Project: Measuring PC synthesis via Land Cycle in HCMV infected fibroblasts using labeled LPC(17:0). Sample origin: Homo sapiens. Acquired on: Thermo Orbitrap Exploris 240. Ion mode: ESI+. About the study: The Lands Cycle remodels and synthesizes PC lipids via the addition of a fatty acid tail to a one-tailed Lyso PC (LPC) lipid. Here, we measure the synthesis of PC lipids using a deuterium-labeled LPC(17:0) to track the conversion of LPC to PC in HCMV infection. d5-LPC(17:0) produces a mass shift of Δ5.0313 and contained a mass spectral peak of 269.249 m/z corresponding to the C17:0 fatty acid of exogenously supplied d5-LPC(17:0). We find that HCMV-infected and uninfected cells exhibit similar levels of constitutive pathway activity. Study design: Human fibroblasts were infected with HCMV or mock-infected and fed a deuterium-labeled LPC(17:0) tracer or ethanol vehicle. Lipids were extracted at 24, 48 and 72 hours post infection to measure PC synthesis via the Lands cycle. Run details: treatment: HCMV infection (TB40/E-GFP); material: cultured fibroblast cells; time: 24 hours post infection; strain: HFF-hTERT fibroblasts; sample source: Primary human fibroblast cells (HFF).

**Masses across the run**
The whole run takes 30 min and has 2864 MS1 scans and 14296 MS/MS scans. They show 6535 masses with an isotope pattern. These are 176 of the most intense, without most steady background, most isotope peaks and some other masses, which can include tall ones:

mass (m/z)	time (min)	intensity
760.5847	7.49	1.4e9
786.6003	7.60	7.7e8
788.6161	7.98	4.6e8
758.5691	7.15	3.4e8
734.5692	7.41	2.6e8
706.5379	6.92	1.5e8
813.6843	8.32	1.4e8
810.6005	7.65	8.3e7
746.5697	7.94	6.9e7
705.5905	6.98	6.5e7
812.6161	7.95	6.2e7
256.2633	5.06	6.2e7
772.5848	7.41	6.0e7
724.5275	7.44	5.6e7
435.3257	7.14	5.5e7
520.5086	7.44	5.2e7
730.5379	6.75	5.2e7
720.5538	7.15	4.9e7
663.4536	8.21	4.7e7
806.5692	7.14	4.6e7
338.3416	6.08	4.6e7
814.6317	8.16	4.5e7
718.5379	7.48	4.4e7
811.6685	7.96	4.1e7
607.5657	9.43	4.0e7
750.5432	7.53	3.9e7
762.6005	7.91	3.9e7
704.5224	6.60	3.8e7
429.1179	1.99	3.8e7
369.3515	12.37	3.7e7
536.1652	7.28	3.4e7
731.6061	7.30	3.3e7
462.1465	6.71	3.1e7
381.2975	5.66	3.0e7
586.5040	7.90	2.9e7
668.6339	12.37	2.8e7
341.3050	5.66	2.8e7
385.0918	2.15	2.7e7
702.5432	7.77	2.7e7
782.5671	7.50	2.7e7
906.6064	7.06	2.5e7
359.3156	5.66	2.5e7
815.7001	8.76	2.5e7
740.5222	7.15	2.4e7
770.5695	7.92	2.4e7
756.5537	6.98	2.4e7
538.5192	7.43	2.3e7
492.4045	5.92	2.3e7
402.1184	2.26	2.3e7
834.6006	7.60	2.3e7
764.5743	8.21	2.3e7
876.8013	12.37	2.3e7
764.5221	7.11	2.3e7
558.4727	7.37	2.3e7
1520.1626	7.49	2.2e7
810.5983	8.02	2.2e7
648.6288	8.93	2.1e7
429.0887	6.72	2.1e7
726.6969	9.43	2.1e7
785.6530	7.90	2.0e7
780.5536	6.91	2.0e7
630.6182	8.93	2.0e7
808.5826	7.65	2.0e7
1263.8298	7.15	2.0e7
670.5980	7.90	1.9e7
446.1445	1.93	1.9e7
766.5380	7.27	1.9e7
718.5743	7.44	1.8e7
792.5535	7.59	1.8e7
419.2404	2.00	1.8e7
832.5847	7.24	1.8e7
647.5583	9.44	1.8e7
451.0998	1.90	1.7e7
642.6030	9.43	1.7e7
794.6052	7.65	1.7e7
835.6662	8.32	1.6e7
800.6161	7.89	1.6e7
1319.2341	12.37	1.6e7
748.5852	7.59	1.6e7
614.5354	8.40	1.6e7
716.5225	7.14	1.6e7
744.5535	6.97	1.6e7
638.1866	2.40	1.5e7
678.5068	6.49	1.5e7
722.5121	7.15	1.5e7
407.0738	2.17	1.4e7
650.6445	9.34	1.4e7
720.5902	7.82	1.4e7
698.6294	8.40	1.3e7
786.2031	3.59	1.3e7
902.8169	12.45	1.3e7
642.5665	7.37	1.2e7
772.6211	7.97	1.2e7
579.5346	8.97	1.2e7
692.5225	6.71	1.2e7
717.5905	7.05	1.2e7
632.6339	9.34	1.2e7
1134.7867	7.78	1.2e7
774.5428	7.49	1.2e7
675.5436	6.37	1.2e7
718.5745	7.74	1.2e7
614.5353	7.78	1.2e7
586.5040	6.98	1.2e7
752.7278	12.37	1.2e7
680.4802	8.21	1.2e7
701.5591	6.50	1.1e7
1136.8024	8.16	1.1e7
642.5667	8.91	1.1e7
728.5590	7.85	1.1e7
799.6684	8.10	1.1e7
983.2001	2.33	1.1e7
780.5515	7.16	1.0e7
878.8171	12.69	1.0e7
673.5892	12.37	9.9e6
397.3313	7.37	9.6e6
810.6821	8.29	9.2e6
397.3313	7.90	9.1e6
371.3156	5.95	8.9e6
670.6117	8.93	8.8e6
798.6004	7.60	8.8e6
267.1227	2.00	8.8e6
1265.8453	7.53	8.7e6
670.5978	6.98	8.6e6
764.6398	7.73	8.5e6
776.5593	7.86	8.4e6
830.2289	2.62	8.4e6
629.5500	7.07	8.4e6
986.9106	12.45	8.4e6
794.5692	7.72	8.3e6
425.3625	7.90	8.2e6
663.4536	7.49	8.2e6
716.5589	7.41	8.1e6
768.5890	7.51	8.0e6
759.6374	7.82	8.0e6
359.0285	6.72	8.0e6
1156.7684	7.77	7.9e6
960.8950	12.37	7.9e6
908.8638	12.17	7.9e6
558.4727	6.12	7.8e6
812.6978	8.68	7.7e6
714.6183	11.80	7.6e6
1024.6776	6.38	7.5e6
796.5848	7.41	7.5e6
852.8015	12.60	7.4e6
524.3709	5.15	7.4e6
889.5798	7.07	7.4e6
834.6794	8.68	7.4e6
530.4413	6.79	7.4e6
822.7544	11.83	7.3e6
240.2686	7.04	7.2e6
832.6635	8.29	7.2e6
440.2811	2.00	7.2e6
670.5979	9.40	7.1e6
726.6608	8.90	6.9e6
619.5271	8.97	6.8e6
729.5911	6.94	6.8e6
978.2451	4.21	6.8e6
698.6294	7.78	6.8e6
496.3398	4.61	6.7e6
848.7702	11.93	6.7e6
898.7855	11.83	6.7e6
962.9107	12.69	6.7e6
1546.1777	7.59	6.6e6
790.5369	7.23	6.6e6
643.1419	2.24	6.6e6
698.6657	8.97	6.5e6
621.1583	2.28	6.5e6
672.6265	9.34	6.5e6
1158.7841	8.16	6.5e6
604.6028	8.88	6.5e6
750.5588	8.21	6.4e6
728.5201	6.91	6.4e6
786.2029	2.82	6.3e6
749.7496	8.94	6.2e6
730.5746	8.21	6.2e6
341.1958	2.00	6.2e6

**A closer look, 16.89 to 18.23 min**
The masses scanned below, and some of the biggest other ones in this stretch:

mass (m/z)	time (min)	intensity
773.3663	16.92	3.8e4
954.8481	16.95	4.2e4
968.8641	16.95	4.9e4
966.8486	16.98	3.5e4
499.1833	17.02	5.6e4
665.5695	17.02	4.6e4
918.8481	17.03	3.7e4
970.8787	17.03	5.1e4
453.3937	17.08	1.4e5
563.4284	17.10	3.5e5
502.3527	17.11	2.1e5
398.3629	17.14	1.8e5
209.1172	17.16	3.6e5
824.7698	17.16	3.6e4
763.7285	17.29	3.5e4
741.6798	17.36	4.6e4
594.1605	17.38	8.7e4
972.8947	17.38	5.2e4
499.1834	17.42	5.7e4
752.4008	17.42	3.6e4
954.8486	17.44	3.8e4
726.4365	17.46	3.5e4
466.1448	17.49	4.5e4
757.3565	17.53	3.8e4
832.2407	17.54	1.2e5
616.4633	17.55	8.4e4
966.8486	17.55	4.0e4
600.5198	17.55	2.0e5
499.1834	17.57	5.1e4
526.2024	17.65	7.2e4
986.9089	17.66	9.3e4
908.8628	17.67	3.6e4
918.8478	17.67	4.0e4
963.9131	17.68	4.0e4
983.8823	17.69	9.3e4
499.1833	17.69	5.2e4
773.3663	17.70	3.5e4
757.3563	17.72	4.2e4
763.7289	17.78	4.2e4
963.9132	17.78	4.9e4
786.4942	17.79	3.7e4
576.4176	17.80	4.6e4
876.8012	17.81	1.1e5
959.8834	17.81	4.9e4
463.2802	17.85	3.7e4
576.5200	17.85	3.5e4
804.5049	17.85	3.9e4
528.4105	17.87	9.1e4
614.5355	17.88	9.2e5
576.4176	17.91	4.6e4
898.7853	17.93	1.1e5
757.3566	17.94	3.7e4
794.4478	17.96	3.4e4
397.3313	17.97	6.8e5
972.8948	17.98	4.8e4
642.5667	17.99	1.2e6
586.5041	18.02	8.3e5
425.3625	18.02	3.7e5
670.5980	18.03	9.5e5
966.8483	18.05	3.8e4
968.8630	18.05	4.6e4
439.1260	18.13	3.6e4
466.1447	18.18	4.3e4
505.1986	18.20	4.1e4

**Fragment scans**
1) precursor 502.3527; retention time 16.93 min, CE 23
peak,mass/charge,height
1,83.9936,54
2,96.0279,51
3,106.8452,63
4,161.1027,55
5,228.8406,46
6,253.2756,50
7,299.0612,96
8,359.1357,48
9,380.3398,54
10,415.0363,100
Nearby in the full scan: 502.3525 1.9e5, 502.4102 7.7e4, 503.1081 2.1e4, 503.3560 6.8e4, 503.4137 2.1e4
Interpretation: Likely siloxane background ion. This scan alone may not settle the call. Confidence 0.93.

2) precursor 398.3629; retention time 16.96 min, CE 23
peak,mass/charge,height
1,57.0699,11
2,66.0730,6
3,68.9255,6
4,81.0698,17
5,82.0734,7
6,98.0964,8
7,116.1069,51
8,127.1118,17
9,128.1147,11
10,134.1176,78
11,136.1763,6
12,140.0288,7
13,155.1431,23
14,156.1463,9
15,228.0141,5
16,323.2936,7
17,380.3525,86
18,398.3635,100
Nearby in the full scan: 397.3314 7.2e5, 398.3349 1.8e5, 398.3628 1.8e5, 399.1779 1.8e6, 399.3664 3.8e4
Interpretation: Tentatively the lipid FA 18:1 amide of diisopropanolamine (C24H47NO3, [M+H]+). Confidence 0.59. The spectrum may be mixed.
Peak formulas, by exact mass:
398.3635: C24H48NO3+ (precursor)
380.3525: C24H46NO2+ loss of H2O
323.2936: C21H39O2+ loss of C3H9NO
155.1431: C10H19O+
134.1176: C6H16NO2+
127.1118: C8H15O+
116.1069: C6H14NO+
98.0964: C6H12N+
81.0698: C6H9+
57.0699: C4H9+

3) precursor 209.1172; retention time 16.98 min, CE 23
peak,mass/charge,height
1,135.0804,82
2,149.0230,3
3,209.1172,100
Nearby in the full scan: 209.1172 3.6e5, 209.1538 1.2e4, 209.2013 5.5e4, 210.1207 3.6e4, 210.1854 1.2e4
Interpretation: Ion C12H17O3+, likely [M+H]+ of C12H16O3; structure open. Confidence 0.84.
Peak formulas, by exact mass:
209.1172: C12H17O3+ (precursor)
135.0804: C9H11O+ loss of C3H6O2

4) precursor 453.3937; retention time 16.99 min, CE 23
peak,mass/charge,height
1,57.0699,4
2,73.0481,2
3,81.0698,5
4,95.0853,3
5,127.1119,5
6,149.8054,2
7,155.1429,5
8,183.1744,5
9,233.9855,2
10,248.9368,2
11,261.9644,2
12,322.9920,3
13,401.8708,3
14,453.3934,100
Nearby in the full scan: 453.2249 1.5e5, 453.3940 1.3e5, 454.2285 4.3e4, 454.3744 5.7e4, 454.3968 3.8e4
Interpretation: Best ion formula, uncertain: C28H53O4+. Confidence 0.81. The spectrum may be mixed.
Peak formulas, by exact mass:
453.3934: C28H53O4+ (precursor)
183.1744: C12H23O+
155.1429: C10H19O+
127.1119: C8H15O+
95.0853: C7H11+
81.0698: C6H9+
57.0699: C4H9+
Ranked candidates for C28H52O4 [M+H]+:
(4-undecanoyloxycyclohexyl) undecanoate, CCCCCCCCCCC(=O)OC1CCC(OC(=O)CCCCCCCCCC)CC1 5%
2-ethylhexanoyl 19-oxoicosanoate, CCCCC(CC)C(=O)OC(=O)CCCCCCCCCCCCCCCCCC(C)=O 3%
not listed 92%

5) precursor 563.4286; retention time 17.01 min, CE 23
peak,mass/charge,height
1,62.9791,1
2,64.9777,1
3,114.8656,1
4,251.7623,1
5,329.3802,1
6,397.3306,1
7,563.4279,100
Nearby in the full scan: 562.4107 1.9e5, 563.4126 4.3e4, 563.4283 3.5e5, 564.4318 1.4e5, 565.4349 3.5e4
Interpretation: Best ion formula, uncertain: C32H60NaO6+. This scan alone may not settle the call.

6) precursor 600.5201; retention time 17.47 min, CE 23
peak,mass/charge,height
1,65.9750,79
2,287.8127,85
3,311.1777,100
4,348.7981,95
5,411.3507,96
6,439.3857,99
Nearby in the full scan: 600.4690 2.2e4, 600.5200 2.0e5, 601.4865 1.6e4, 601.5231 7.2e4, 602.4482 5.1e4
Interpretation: Best ion formula, uncertain: C35H70NO6+.

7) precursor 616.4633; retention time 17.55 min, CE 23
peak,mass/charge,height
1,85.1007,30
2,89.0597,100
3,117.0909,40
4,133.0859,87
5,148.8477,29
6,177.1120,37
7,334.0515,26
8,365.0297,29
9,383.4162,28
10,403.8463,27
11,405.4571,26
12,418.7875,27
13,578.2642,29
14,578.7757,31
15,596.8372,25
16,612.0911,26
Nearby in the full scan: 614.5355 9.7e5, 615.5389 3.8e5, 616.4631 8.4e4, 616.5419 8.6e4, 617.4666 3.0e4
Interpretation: Tentatively CCCCCCCCCCOCCOCCOCCOCCOCCOCCOCCOCCOCCOCCO or a related isomer (C30H62O11, [M+NH4]+). The spectrum may be mixed.

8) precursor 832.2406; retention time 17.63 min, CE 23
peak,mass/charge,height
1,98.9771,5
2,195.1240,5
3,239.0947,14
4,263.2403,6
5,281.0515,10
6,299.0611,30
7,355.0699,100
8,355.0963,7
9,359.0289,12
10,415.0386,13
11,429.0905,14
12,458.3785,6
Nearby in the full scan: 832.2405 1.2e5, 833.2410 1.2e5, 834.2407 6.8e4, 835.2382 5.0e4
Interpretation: Likely siloxane background ion. Confidence 0.95.

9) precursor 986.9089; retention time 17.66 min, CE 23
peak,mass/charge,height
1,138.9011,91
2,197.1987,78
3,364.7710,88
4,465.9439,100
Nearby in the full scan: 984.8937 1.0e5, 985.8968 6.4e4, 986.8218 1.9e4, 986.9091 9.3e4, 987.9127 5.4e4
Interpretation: Best ion formula, uncertain: C63H120NO6+. This scan alone may not settle the call. Some main peaks are unassigned, so the spectrum may be mixed.

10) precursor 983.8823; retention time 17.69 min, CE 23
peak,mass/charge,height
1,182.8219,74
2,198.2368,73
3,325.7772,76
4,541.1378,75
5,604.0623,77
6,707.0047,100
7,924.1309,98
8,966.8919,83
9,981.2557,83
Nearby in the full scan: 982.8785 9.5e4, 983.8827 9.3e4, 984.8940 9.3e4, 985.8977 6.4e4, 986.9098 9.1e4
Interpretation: Best ion formula, uncertain: C63H116NO6+. What was isolated is the M+1 isotope of that ion.

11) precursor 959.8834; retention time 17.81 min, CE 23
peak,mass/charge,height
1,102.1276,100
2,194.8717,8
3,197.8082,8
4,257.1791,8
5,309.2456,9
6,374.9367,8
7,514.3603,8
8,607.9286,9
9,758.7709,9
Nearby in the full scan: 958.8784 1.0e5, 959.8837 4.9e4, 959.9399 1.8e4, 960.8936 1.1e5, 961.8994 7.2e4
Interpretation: Best ion formula, uncertain: C61H116NO6+. What was isolated is the M+1 isotope of that ion. Confidence 0.84.

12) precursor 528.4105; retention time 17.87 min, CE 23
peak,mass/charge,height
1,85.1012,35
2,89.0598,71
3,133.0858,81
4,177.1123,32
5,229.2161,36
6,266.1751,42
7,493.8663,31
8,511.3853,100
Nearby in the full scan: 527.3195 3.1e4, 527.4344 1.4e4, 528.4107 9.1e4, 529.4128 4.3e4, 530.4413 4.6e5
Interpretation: Composition C26H58NO9+; not identified further. Confidence 0.98. Class: Organooxygen compounds.
Peak formulas, by exact mass:
511.3853: C26H55O9+ loss of NH3
266.1751: C15H24NO3+
229.2161: C14H29O2+
177.1123: C8H17O4+
133.0858: C6H13O3+
89.0598: C4H9O2+
85.1012: C6H13+

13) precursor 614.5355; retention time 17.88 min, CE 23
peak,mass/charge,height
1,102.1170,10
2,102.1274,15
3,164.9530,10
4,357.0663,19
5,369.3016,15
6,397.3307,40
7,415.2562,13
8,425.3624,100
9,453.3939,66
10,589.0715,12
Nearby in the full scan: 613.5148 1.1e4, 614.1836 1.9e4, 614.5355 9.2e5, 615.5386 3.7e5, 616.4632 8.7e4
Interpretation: Ion C36H72NO6+, likely [M+NH4]+ of C36H68O6; structure open. Confidence 0.98. Class: Glycerolipids.
Peak formulas, by exact mass:
453.3939: C28H53O4+
425.3624: C26H49O4+
397.3307: C24H45O4+

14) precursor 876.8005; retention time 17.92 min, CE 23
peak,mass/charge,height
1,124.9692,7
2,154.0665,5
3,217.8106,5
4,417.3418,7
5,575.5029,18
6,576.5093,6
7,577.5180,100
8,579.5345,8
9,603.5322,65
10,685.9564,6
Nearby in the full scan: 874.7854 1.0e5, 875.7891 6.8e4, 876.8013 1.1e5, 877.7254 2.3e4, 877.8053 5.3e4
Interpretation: triacylglycerol; TG 52:2; C55H102O6; [M+NH4]+. Only the total of carbons and double bonds is known.
Peak formulas, by exact mass:
579.5345: C37H71O4+
577.5180: C37H69O4+
575.5029: C37H67O4+

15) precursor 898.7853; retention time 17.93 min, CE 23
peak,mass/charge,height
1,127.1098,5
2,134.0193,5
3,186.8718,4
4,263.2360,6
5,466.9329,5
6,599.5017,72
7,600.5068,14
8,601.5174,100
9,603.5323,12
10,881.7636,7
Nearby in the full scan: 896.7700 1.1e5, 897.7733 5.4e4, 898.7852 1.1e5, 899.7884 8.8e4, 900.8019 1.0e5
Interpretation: Level 3: TG 54:5 | C57H100O6 | [M+NH4]+.
Peak formulas, by exact mass:
601.5174: C39H69O4+
599.5017: C39H67O4+
263.2360: C18H31O+

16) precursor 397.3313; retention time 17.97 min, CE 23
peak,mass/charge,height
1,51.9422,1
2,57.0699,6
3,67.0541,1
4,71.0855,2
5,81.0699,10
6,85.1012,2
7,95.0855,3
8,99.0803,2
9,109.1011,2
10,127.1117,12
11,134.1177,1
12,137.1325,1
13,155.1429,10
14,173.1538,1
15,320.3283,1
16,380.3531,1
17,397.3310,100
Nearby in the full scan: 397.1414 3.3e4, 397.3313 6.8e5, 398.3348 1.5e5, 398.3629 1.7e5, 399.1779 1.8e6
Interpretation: Composition C24H45O4+; not identified further. Confidence 0.99. Class: Fatty Acyls.
Peak formulas, by exact mass:
397.3310: C24H45O4+ (precursor)
173.1538: C10H21O2+
155.1429: C10H19O+
137.1325: C10H17+
127.1117: C8H15O+
109.1011: C8H13+
99.0803: C6H11O+
95.0855: C7H11+
85.1012: C6H13+
81.0699: C6H9+
71.0855: C5H11+
67.0541: C5H7+
57.0699: C4H9+

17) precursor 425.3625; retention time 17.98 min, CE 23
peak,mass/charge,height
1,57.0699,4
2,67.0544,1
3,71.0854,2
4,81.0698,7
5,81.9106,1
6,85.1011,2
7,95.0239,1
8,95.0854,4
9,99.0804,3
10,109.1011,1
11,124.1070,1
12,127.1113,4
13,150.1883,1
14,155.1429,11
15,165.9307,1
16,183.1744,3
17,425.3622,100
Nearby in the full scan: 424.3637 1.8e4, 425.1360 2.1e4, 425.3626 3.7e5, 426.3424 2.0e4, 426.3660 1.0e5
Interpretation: Composition C26H49O4+; not identified further. May be an in-source fragment. Confidence 1.00.
Peak formulas, by exact mass:
425.3622: C26H49O4+ (precursor)
183.1744: C12H23O+
155.1429: C10H19O+
127.1113: C8H15O+
109.1011: C8H13+
99.0804: C6H11O+
95.0854: C7H11+
85.1011: C6H13+
81.0698: C6H9+
71.0854: C5H11+
67.0544: C5H7+
57.0699: C4H9+

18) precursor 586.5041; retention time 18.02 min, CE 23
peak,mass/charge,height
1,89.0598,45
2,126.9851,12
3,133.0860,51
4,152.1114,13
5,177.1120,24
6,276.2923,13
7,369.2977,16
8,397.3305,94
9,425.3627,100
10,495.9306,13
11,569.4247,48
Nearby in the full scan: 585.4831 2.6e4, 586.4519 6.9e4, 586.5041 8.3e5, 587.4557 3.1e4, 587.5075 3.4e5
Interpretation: Best ion formula, uncertain: C34H68NO6+.
Peak formulas, by exact mass:
425.3627: C26H49O4+
397.3305: C24H45O4+

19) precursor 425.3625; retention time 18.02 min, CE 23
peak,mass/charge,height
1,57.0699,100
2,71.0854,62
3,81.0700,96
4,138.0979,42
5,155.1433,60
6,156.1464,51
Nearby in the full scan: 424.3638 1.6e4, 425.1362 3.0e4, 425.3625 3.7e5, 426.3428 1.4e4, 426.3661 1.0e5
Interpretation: Composition C26H49O4+; not identified further. May be an in-source fragment. Confidence 1.00.
Peak formulas, by exact mass:
155.1433: C10H19O+
81.0700: C6H9+
71.0854: C5H11+
57.0699: C4H9+

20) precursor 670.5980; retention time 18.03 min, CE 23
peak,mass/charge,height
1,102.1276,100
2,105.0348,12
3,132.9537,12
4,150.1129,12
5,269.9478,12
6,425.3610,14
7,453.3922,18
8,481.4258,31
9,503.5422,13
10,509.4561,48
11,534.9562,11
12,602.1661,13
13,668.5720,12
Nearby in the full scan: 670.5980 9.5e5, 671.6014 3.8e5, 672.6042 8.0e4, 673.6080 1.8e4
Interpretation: Composition C40H80NO6+; not identified further. Confidence 0.99. Class: Glycerolipids.
Peak formulas, by exact mass:
509.4561: C32H61O4+
481.4258: C30H57O4+
150.1129: C6H16NO3+

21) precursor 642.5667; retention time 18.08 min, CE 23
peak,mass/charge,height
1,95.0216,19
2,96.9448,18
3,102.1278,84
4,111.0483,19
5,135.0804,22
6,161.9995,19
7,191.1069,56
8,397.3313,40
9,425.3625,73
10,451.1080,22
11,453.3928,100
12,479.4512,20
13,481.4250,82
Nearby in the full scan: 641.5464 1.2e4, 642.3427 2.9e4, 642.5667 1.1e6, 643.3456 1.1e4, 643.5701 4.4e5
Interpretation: Composition C38H76NO6+; not identified further. Confidence 1.00. Class: Glycerolipids.
Peak formulas, by exact mass:
481.4250: C30H57O4+
453.3928: C28H53O4+
425.3625: C26H49O4+
397.3313: C24H45O4+
191.1069: C12H15O2+
135.0804: C9H11O+

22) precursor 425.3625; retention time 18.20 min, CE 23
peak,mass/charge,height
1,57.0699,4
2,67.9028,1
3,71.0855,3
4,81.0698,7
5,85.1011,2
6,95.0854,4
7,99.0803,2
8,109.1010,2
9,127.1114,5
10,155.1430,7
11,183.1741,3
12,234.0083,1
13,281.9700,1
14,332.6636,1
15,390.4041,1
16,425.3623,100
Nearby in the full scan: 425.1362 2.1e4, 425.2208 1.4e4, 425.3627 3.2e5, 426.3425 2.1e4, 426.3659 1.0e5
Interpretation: Composition C26H49O4+; not identified further. May be an in-source fragment. Confidence 1.00.
Peak formulas, by exact mass:
425.3623: C26H49O4+ (precursor)
183.1741: C12H23O+
155.1430: C10H19O+
127.1114: C8H15O+
109.1010: C8H13+
99.0803: C6H11O+
95.0854: C7H11+
85.1011: C6H13+
81.0698: C6H9+
71.0855: C5H11+
57.0699: C4H9+

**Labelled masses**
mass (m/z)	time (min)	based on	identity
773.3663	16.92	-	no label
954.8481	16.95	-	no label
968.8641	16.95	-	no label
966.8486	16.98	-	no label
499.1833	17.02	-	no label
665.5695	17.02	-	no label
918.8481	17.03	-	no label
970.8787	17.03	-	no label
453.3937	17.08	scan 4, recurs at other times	tentatively C28H53O4+ (the spectrum may be mixed) (perhaps background, or a peak's tail)
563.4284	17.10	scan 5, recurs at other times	tentatively C32H60NaO6+ (perhaps background, or a peak's tail)
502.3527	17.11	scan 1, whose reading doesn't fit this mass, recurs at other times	no label (perhaps background, or a peak's tail)
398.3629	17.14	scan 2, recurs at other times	tentatively FA 18:1 amide of diisopropanolamine, C24H47NO3 [M+H]+ (the spectrum may be mixed), usually a lab contaminant (perhaps background, or a peak's tail)
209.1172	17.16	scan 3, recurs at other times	probably C12H16O3 [M+H]+ (perhaps background, or a peak's tail)
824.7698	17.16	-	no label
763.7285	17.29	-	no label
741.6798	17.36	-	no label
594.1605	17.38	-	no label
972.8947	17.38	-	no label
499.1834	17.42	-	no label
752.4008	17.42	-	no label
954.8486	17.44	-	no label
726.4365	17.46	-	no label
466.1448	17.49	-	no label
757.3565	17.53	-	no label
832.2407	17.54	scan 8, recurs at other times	probably a siloxane background ion (perhaps background, or a peak's tail)
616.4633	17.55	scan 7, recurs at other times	tentatively CCCCCCCCCCOCCOCCOCCOCCOCCOCCOCCOCCOCCOCCO or an isomer, C30H62O11 [M+NH4]+ (the spectrum may be mixed), usually a lab contaminant (perhaps background, or a peak's tail)
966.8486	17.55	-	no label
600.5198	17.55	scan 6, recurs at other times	tentatively C35H70NO6+ (perhaps background, or a peak's tail)
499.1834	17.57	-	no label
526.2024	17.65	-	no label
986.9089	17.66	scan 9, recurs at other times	tentatively C63H120NO6+ (the spectrum may be mixed) (perhaps background, or a peak's tail)
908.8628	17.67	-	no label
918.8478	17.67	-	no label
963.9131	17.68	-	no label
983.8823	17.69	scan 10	perhaps an isotope peak of C63H116NO6+
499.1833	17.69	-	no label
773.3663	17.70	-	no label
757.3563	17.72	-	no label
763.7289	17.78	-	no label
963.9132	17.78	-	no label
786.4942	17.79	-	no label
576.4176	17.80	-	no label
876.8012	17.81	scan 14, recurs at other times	TG 52:2, C55H102O6 [M+NH4]+ (perhaps background, or a peak's tail)
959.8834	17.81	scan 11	perhaps an isotope peak of C61H116NO6+
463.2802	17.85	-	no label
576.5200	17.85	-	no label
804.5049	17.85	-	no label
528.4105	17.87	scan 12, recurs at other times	C26H58NO9+ (perhaps background, or a peak's tail)
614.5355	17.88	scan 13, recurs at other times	probably C36H68O6 [M+NH4]+ (perhaps background, or a peak's tail)
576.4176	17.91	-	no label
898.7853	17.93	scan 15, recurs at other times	TG 54:5, C57H100O6 [M+NH4]+ (perhaps background, or a peak's tail)
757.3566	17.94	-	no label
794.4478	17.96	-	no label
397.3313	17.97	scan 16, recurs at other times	C24H45O4+ (perhaps background, or a peak's tail)
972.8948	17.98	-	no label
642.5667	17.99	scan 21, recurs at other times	C38H76NO6+ (perhaps background, or a peak's tail)
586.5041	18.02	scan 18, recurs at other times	tentatively C34H68NO6+ (perhaps background, or a peak's tail)
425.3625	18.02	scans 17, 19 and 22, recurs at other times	C26H49O4+ (perhaps background, or a peak's tail)
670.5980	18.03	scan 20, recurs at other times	C40H80NO6+ (perhaps background, or a peak's tail)
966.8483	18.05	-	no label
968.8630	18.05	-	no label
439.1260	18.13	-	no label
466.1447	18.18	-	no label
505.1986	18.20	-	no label